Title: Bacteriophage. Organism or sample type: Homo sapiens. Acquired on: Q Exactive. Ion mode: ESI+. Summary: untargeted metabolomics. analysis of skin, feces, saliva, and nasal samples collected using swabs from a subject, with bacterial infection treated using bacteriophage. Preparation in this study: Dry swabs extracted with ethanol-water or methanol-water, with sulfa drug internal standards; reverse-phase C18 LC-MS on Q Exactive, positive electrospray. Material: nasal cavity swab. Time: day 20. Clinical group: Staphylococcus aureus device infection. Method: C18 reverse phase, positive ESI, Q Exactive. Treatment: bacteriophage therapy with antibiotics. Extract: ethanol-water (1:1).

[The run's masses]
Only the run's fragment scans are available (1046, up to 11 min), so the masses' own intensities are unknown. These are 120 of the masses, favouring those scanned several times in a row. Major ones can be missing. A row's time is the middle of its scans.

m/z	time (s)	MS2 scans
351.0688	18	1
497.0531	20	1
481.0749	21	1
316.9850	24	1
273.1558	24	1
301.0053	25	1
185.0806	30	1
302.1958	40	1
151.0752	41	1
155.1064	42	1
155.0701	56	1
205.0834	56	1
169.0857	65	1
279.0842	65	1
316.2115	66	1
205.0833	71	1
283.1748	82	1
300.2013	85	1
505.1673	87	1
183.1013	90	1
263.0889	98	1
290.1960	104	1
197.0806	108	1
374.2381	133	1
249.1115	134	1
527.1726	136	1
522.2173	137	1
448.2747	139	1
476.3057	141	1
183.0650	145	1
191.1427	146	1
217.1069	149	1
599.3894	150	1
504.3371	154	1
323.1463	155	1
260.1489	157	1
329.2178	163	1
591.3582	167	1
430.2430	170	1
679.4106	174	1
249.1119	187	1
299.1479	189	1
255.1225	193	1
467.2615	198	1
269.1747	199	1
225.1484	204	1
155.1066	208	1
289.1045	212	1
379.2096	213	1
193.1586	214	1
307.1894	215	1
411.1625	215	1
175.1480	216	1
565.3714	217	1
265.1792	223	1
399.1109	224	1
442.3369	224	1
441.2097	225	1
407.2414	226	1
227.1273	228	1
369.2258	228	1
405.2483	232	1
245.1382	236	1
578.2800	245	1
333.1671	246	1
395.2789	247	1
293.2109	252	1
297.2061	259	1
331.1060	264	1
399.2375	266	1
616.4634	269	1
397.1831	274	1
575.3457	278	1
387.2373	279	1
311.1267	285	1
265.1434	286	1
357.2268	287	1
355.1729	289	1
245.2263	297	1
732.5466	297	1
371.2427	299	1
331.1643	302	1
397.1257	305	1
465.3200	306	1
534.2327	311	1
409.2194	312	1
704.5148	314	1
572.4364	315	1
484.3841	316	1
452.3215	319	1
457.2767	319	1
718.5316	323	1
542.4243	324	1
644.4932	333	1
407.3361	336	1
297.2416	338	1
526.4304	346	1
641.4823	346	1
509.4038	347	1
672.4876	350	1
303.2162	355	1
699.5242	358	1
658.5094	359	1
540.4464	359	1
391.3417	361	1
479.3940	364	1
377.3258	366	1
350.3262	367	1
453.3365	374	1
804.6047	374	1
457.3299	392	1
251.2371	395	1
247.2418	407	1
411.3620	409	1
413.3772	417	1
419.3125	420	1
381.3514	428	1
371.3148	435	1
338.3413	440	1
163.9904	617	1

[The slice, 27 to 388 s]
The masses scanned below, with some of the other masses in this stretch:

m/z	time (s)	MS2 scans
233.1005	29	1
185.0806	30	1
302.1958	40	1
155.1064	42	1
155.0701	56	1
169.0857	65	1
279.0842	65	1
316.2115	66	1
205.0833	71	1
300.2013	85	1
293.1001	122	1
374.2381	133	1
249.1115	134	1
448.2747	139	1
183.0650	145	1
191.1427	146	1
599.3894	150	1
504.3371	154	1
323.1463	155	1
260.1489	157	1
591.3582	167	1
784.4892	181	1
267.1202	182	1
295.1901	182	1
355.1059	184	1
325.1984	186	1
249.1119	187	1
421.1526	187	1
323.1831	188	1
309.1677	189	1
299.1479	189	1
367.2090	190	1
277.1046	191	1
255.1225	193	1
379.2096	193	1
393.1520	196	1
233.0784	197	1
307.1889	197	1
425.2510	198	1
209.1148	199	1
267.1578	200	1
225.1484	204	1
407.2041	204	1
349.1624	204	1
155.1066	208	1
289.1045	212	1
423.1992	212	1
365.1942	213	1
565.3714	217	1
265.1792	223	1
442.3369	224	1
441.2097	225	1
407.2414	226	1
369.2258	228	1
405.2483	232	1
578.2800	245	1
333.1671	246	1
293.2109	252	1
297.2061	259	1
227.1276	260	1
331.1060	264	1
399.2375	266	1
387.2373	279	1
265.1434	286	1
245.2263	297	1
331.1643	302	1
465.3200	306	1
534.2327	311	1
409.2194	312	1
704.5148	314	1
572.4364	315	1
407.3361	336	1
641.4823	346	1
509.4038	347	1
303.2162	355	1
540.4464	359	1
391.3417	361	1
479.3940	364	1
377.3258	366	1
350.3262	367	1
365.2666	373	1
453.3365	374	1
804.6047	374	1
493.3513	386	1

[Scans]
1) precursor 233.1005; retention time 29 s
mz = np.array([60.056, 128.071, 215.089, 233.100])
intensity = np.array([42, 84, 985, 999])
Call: Losses from the precursor: H2O to 215.089. Fragments with one fitting formula: 128.071 C6H10NO2+.

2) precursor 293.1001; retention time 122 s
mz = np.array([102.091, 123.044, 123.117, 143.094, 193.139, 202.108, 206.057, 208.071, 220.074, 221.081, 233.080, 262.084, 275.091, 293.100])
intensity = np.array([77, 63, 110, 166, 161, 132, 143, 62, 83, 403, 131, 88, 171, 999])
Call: Losses from the precursor: C2H4O2 to 233.080. Fragments with one fitting formula: 123.117 C9H15+, 123.044 C7H7O2+, 102.091 C5H12NO+.

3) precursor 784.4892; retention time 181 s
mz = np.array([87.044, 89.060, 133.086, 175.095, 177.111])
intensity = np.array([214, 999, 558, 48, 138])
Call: [M+NH4]+ of C34H70O18, probably HO-PEG17-OH, OCCOCCOCCOCCOCCOCCOCCOCCOCCOCCOCCOCCOCCOCCOCCOCCOCCO. Likely class: Organooxygen compounds.
Assigned peaks: m/z 87.044 C4H7O2+; m/z 89.060 C4H9O2+ (*CCOCCO); m/z 133.086 C6H13O3+ (*CCOCCOCCO); m/z 177.111 C8H17O4+ (*CCOCCOCCOCCO)
Possible structures for C34H70O18 [M+NH4]+ (probability): HO-PEG17-OH, OCCOCCOCCOCCOCCOCCOCCOCCOCCOCCOCCOCCOCCOCCOCCOCCOCCO (0.87); not listed (0.13)

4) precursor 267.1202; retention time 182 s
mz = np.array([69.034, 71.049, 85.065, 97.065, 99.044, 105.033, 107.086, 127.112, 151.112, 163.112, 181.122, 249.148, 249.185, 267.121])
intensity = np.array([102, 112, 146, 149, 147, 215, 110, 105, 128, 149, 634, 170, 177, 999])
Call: C12H20NaO5+; most likely C12H20O5 as [M+Na]+. No structure assigned. This scan alone may not settle the call.
Assigned peaks: m/z 69.034 C4H5O+; m/z 71.049 C4H7O+; m/z 85.065 C5H9O+; m/z 97.065 C6H9O+; m/z 99.044 C5H7O2+; m/z 105.033 C7H5O+; m/z 107.086 C8H11+; m/z 127.112 C8H15O+; m/z 151.112 C10H15O+; m/z 163.112 C11H15O+; m/z 181.122 C11H17O2+ (CH3NaO3 lost); m/z 267.121 C12H20NaO5+ (precursor)

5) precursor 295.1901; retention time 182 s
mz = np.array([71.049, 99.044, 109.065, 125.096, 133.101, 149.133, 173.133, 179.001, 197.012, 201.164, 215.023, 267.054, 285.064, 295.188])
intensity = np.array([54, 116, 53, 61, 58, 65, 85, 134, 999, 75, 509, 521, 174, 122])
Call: C17H27O4+; most likely C17H26O4 as [M+H]+. No structure assigned. Some main peaks are unassigned, so the spectrum may be mixed.

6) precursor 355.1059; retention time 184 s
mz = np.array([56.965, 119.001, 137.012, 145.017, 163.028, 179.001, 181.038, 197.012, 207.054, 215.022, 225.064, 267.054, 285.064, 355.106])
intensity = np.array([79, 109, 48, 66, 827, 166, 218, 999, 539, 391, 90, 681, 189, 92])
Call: Likely metal adduct ion.

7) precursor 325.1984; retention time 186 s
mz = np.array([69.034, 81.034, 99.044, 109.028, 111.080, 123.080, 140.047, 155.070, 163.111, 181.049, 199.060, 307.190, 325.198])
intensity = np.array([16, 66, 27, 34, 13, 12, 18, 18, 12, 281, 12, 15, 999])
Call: Fragments with one fitting formula: 109.028 C6H5O2+, 99.044 C5H7O2+, 81.034 C5H5O+, 69.034 C4H5O+.

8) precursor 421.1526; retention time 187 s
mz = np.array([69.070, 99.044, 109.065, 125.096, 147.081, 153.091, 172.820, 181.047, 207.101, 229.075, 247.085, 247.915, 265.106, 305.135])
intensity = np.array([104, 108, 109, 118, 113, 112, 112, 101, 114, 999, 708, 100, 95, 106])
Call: Fragments with one fitting formula: 125.096 C8H13O+, 109.065 C7H9O+, 99.044 C5H7O2+, 69.070 C5H9+.

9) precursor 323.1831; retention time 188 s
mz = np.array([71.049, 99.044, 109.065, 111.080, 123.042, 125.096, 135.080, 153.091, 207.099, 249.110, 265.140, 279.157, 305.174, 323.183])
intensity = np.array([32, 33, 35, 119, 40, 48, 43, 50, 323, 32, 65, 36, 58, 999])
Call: Best ion formula, uncertain: C16H28NaO5+. This ion alone may not settle the call.
Assigned peaks: m/z 71.049 C4H7O+; m/z 99.044 C5H7O2+; m/z 109.065 C7H9O+; m/z 111.080 C7H11O+; m/z 123.042 C5H8NaO2+; m/z 125.096 C8H13O+; m/z 135.080 C9H11O+; m/z 153.091 C9H13O2+; m/z 207.099 C10H16NaO3+; m/z 249.110 C12H18NaO4+ (C4H10O lost); m/z 265.140 C13H22NaO4+ (C3H6O lost); m/z 279.157 C14H24NaO4+ (C2H4O lost); m/z 323.183 C16H28NaO5+ (precursor)

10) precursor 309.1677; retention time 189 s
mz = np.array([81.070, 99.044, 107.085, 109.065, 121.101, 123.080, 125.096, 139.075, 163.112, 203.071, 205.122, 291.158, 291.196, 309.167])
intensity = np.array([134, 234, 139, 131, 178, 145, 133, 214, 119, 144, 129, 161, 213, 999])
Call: Losses from the precursor: H2O to 291.158. Fragments with one fitting formula: 163.112 C11H15O+, 125.096 C8H13O+, 123.080 C8H11O+, 121.101 C9H13+, 109.065 C7H9O+, 107.085 C8H11+, 99.044 C5H7O2+, 81.070 C6H9+.

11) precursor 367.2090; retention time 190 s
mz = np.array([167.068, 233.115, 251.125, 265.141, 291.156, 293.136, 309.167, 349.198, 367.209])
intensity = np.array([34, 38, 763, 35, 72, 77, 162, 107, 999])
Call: C18H32NaO6+; most likely C18H32O6 as [M+Na]+. No structure assigned.
Assigned peaks: m/z 167.068 C7H12NaO3+; m/z 233.115 C12H18NaO3+; m/z 251.125 C12H20NaO4+; m/z 265.141 C13H22NaO4+; m/z 291.156 C15H24NaO4+ (C3H8O2 lost); m/z 293.136 C14H22NaO5+ (C4H10O lost); m/z 309.167 C15H26NaO5+ (C3H6O lost); m/z 349.198 C18H30NaO5+ (H2O lost); m/z 367.209 C18H32NaO6+ (precursor)

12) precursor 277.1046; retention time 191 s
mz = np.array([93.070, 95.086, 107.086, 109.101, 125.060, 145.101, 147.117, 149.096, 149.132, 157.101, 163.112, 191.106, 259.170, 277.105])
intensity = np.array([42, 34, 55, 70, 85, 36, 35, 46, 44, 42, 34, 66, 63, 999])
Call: C13H18NaO5+; most likely C13H18O5 as [M+Na]+. No structure assigned.
Assigned peaks: m/z 93.070 C7H9+; m/z 95.086 C7H11+; m/z 107.086 C8H11+; m/z 109.101 C8H13+; m/z 125.060 C7H9O2+; m/z 145.101 C11H13+; m/z 147.117 C11H15+; m/z 149.096 C10H13O+; m/z 149.132 C11H17+; m/z 157.101 C12H13+; m/z 163.112 C11H15O+; m/z 191.106 C12H15O2+ (CH3NaO3 lost); m/z 277.105 C13H18NaO5+ (precursor)

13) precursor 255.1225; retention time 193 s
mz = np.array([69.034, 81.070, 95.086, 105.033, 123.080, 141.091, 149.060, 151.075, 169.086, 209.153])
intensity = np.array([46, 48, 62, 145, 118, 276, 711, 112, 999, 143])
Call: Appears at about the same time as scan 12, and together they fit one molecule, C13H18O5, as [M+Na]+ there and [M+H]+ here. That would make the ion C13H19O5+.
Assigned peaks: m/z 69.034 C4H5O+; m/z 81.070 C6H9+; m/z 95.086 C7H11+; m/z 105.033 C7H5O+; m/z 123.080 C8H11O+; m/z 141.091 C8H13O2+; m/z 149.060 C9H9O2+; m/z 151.075 C9H11O2+; m/z 169.086 C9H13O3+ (C4H6O2 lost)

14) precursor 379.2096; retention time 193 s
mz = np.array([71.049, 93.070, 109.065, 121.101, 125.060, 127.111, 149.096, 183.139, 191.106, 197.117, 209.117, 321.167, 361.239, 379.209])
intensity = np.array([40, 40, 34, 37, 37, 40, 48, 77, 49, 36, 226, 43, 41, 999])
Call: Best ion formula, uncertain: C19H32NaO6+. This scan alone may not settle the call.
Assigned peaks: m/z 71.049 C4H7O+; m/z 93.070 C7H9+; m/z 109.065 C7H9O+; m/z 121.101 C9H13+; m/z 125.060 C7H9O2+; m/z 127.111 C8H15O+; m/z 149.096 C10H13O+; m/z 183.139 C11H19O2+; m/z 191.106 C12H15O2+; m/z 197.117 C11H17O3+; m/z 209.117 C12H17O3+; m/z 321.167 C16H26NaO5+ (C3H6O lost); m/z 379.209 C19H32NaO6+ (precursor)

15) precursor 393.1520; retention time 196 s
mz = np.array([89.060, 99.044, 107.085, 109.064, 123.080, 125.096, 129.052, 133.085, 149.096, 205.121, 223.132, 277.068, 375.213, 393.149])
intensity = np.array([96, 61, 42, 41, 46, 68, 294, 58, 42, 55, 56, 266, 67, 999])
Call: Fragments with one fitting formula: 125.096 C8H13O+, 109.064 C7H9O+, 107.085 C8H11+, 99.044 C5H7O2+, 89.060 C4H9O2+. Commonly read as 89.060 (polyethylene glycol unit), though other structures fit. Formula candidates: C18H26NaO8+, score 0.24.

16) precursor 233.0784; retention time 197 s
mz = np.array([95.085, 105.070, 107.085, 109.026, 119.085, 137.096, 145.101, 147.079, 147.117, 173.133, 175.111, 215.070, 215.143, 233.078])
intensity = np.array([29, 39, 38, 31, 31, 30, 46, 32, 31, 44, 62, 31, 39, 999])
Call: Best ion formula, uncertain: C11H14NaO4+.
Assigned peaks: m/z 95.085 C7H11+; m/z 105.070 C8H9+; m/z 107.085 C8H11+; m/z 109.026 C4H6NaO2+; m/z 119.085 C9H11+; m/z 137.096 C9H13O+ (C2HNaO3 lost); m/z 147.079 C10H11O+ (CH3NaO3 lost); m/z 233.078 C11H14NaO4+ (precursor)

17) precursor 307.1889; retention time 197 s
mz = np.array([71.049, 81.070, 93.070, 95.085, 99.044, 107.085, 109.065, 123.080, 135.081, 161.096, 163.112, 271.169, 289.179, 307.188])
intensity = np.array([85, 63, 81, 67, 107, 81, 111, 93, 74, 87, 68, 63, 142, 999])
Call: Losses from the precursor: H2O to 289.179, 2 H2O to 271.169. Fragments with one fitting formula: 163.112 C11H15O+, 135.081 C9H11O+, 123.080 C8H11O+, 109.065 C7H9O+, 107.085 C8H11+, 99.044 C5H7O2+, 95.085 C7H11+, 93.070 C7H9+, 81.070 C6H9+, 71.049 C4H7O+. Formula candidates: C13H28ClN4O2+, score 0.19. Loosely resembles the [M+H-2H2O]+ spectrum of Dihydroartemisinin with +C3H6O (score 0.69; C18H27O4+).

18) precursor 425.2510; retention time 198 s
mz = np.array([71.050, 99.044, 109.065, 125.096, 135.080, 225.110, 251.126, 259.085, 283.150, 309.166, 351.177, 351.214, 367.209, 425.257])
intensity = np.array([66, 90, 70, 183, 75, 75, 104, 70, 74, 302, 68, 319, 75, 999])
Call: Fragments with one fitting formula: 135.080 C9H11O+, 125.096 C8H13O+, 109.065 C7H9O+, 99.044 C5H7O2+, 71.050 C4H7O+. Formula candidates: C21H38NaO7+, score 0.10.

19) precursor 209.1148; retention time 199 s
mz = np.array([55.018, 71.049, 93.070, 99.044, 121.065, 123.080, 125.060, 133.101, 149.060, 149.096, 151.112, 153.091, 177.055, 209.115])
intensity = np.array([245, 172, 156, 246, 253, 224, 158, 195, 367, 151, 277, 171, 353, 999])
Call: Best ion formula, uncertain: C10H18NaO3+. The call may need more than this one scan.
Assigned peaks: m/z 55.018 C3H3O+; m/z 71.049 C4H7O+; m/z 93.070 C7H9+; m/z 99.044 C5H7O2+; m/z 121.065 C8H9O+; m/z 123.080 C8H11O+; m/z 125.060 C7H9O2+; m/z 133.101 C10H13+; m/z 149.096 C10H13O+; m/z 151.112 C10H15O+; m/z 153.091 C9H13O2+; m/z 209.115 C10H18NaO3+ (precursor)

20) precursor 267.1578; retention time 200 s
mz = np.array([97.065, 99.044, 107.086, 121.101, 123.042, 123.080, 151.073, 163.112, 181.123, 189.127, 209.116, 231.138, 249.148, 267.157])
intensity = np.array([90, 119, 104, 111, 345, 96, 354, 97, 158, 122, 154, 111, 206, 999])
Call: Losses from the precursor: H2O to 249.148, C6H10O4 to 121.101. Fragments with one fitting formula: 163.112 C11H15O+, 123.080 C8H11O+, 121.101 C9H13+, 107.086 C8H11+, 99.044 C5H7O2+, 97.065 C6H9O+.

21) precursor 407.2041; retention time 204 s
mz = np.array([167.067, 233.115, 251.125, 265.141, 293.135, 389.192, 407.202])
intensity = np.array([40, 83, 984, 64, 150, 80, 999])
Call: Best ion formula, uncertain: C20H32NaO7+. This scan alone may not settle the call.
Assigned peaks: m/z 167.067 C7H12NaO3+; m/z 233.115 C12H18NaO3+; m/z 251.125 C12H20NaO4+; m/z 265.141 C13H22NaO4+; m/z 293.135 C14H22NaO5+; m/z 407.202 C20H32NaO7+ (precursor)

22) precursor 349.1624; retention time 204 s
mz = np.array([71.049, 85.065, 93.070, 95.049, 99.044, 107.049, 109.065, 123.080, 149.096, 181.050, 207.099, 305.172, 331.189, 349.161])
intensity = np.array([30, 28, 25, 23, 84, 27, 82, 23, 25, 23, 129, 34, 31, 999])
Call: Losses from the precursor: CO2 to 305.172. Fragments with one fitting formula: 149.096 C10H13O+, 123.080 C8H11O+, 109.065 C7H9O+, 107.049 C7H7O+, 99.044 C5H7O2+, 95.049 C6H7O+, 93.070 C7H9+, 85.065 C5H9O+, 71.049 C4H7O+.

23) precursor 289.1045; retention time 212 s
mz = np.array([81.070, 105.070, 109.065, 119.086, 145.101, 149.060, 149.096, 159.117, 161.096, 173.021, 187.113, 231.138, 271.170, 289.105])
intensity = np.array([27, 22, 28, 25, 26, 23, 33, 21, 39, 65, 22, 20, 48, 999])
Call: C14H18NaO5+; most likely C14H18O5 as [M+Na]+. No structure assigned.
Assigned peaks: m/z 81.070 C6H9+; m/z 105.070 C8H9+; m/z 109.065 C7H9O+; m/z 119.086 C9H11+; m/z 145.101 C11H13+; m/z 149.060 C9H9O2+; m/z 149.096 C10H13O+; m/z 159.117 C12H15+; m/z 161.096 C11H13O+; m/z 173.021 C8H6NaO3+; m/z 289.105 C14H18NaO5+ (precursor)

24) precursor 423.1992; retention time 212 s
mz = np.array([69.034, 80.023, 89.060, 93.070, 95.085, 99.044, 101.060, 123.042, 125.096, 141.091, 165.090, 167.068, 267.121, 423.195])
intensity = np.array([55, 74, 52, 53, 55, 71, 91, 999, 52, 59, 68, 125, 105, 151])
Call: Best ion formula, uncertain: C20H32NaO8+. This ion alone may not settle the call.
Assigned peaks: m/z 69.034 C4H5O+; m/z 89.060 C4H9O2+; m/z 93.070 C7H9+; m/z 95.085 C7H11+; m/z 99.044 C5H7O2+; m/z 101.060 C5H9O2+; m/z 123.042 C5H8NaO2+; m/z 125.096 C8H13O+; m/z 141.091 C8H13O2+; m/z 165.090 C10H13O2+; m/z 167.068 C7H12NaO3+; m/z 267.121 C12H20NaO5+; m/z 423.195 C20H32NaO8+ (precursor)

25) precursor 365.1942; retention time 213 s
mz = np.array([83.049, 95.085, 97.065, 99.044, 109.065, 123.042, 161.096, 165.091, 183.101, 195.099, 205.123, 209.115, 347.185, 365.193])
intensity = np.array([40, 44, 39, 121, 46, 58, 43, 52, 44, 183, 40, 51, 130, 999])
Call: C18H30NaO6+; most likely C18H30O6 as [M+Na]+. No structure assigned. This scan alone may not settle the call.
Assigned peaks: m/z 83.049 C5H7O+; m/z 95.085 C7H11+; m/z 97.065 C6H9O+; m/z 99.044 C5H7O2+; m/z 109.065 C7H9O+; m/z 123.042 C5H8NaO2+; m/z 161.096 C11H13O+; m/z 165.091 C10H13O2+; m/z 183.101 C10H15O3+; m/z 195.099 C9H16NaO3+; m/z 205.123 C13H17O2+; m/z 209.115 C10H18NaO3+; m/z 365.193 C18H30NaO6+ (precursor)

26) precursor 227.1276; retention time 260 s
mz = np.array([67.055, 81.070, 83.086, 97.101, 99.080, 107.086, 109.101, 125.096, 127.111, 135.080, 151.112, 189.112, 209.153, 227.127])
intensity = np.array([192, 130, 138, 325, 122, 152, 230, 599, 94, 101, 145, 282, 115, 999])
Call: C12H19O4+; most likely C12H18O4 as [M+H]+. No structure assigned.
Assigned peaks: m/z 67.055 C5H7+; m/z 81.070 C6H9+; m/z 83.086 C6H11+; m/z 97.101 C7H13+; m/z 99.080 C6H11O+; m/z 107.086 C8H11+; m/z 109.101 C8H13+; m/z 125.096 C8H13O+; m/z 127.111 C8H15O+; m/z 135.080 C9H11O+ (C3H8O3 lost); m/z 151.112 C10H15O+ (C2H4O3 lost); m/z 189.112 C9H17O4+ (C3H2 lost); m/z 227.127 C12H19O4+ (precursor)

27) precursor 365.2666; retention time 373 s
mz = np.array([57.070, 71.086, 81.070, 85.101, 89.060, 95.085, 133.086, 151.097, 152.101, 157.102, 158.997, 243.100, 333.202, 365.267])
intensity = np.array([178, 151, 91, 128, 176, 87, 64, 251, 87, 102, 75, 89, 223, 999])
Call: Fragments with one fitting formula: 157.102 C12H13+, 151.097 C6H15O4+, 133.086 C6H13O3+, 95.085 C7H11+, 89.060 C4H9O2+, 85.101 C6H13+, 81.070 C6H9+, 71.086 C5H11+, 57.070 C4H9+. Commonly read as 133.086 (polyethylene glycol unit), 89.060 (polyethylene glycol unit), though other structures fit.

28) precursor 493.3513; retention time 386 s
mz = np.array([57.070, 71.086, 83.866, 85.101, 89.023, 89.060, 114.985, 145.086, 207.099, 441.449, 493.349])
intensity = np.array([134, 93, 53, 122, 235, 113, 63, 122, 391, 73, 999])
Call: Fragments with one fitting formula: 145.086 C7H13O3+, 89.060 C4H9O2+, 89.023 C3H5O3+, 85.101 C6H13+, 71.086 C5H11+, 57.070 C4H9+. Commonly read as 89.060 (polyethylene glycol unit), though other structures fit.

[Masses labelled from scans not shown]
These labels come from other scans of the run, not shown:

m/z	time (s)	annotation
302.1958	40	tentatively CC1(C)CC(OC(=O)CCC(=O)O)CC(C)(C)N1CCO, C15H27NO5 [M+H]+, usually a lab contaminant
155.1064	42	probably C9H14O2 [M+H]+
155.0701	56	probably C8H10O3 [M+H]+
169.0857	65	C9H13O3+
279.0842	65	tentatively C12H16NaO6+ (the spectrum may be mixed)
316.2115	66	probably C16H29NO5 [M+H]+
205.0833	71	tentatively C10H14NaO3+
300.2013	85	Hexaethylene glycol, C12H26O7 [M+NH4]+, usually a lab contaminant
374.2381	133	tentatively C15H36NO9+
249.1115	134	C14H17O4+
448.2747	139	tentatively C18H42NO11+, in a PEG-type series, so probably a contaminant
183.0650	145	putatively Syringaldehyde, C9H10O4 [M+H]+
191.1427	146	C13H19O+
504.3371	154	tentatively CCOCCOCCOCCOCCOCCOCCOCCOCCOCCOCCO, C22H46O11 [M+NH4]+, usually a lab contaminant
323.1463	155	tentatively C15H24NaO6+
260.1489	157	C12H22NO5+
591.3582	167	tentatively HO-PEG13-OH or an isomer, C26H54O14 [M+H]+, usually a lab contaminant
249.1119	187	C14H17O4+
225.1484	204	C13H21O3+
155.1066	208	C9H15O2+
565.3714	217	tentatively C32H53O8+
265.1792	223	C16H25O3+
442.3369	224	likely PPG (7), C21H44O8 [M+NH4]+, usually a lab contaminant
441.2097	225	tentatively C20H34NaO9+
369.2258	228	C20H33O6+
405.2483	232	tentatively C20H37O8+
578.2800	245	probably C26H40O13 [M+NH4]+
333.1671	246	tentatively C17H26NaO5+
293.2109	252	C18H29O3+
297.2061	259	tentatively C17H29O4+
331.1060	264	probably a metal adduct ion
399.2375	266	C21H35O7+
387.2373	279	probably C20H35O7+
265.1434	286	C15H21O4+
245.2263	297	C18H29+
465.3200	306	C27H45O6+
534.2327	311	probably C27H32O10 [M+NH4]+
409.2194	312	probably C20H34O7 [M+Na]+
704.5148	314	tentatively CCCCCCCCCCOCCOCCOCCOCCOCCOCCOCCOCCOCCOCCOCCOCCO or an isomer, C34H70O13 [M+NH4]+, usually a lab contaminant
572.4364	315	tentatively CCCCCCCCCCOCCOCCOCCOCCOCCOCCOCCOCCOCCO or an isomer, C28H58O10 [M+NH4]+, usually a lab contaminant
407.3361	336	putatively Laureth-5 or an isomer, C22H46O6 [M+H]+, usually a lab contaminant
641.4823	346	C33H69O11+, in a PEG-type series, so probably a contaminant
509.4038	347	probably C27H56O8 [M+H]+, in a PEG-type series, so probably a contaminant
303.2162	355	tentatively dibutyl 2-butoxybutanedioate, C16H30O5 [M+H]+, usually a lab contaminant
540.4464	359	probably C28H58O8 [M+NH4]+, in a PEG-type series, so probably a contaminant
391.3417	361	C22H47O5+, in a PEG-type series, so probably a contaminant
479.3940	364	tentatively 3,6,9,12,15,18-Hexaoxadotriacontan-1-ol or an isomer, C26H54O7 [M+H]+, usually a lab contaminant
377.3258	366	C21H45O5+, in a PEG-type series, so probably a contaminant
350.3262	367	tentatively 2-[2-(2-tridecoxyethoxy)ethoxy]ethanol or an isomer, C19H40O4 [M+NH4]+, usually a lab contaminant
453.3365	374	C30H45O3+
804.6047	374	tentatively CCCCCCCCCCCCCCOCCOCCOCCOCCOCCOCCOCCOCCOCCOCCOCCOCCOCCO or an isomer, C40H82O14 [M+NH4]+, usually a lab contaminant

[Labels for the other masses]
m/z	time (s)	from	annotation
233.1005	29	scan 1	unlabelled
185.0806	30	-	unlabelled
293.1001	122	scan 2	unlabelled
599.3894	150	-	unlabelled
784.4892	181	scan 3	likely HO-PEG17-OH, C34H70O18 [M+NH4]+, usually a lab contaminant
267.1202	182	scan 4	probably C12H20O5 [M+Na]+
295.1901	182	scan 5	probably C17H26O4 [M+H]+ (the spectrum may be mixed)
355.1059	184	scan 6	probably a metal adduct ion
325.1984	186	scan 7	unlabelled
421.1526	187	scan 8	unlabelled
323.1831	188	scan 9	tentatively C16H28NaO5+
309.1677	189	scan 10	unlabelled
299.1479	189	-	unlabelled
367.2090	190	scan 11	probably C18H32O6 [M+Na]+
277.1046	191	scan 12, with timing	probably [M+Na]+ of the molecule that gives 255.1225 (C13H18O5)
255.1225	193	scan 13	probably C13H18O5 [M+H]+
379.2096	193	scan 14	tentatively C19H32NaO6+
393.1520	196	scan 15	unlabelled
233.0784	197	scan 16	tentatively C11H14NaO4+
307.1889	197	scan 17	unlabelled
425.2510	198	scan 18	unlabelled
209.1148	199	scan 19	tentatively C10H18NaO3+
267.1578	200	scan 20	unlabelled
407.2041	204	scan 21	tentatively C20H32NaO7+
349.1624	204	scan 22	unlabelled
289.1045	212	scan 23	probably C14H18O5 [M+Na]+
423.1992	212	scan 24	tentatively C20H32NaO8+
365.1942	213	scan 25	probably C18H30O6 [M+Na]+
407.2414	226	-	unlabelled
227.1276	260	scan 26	probably C12H18O4 [M+H]+
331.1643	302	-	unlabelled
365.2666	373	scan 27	unlabelled
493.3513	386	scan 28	unlabelled

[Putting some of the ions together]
- At 193 s, 2 masses probably come from one molecule, C13H18O5: 255.1225 [M+H]+ and 277.1046 [M+Na]+.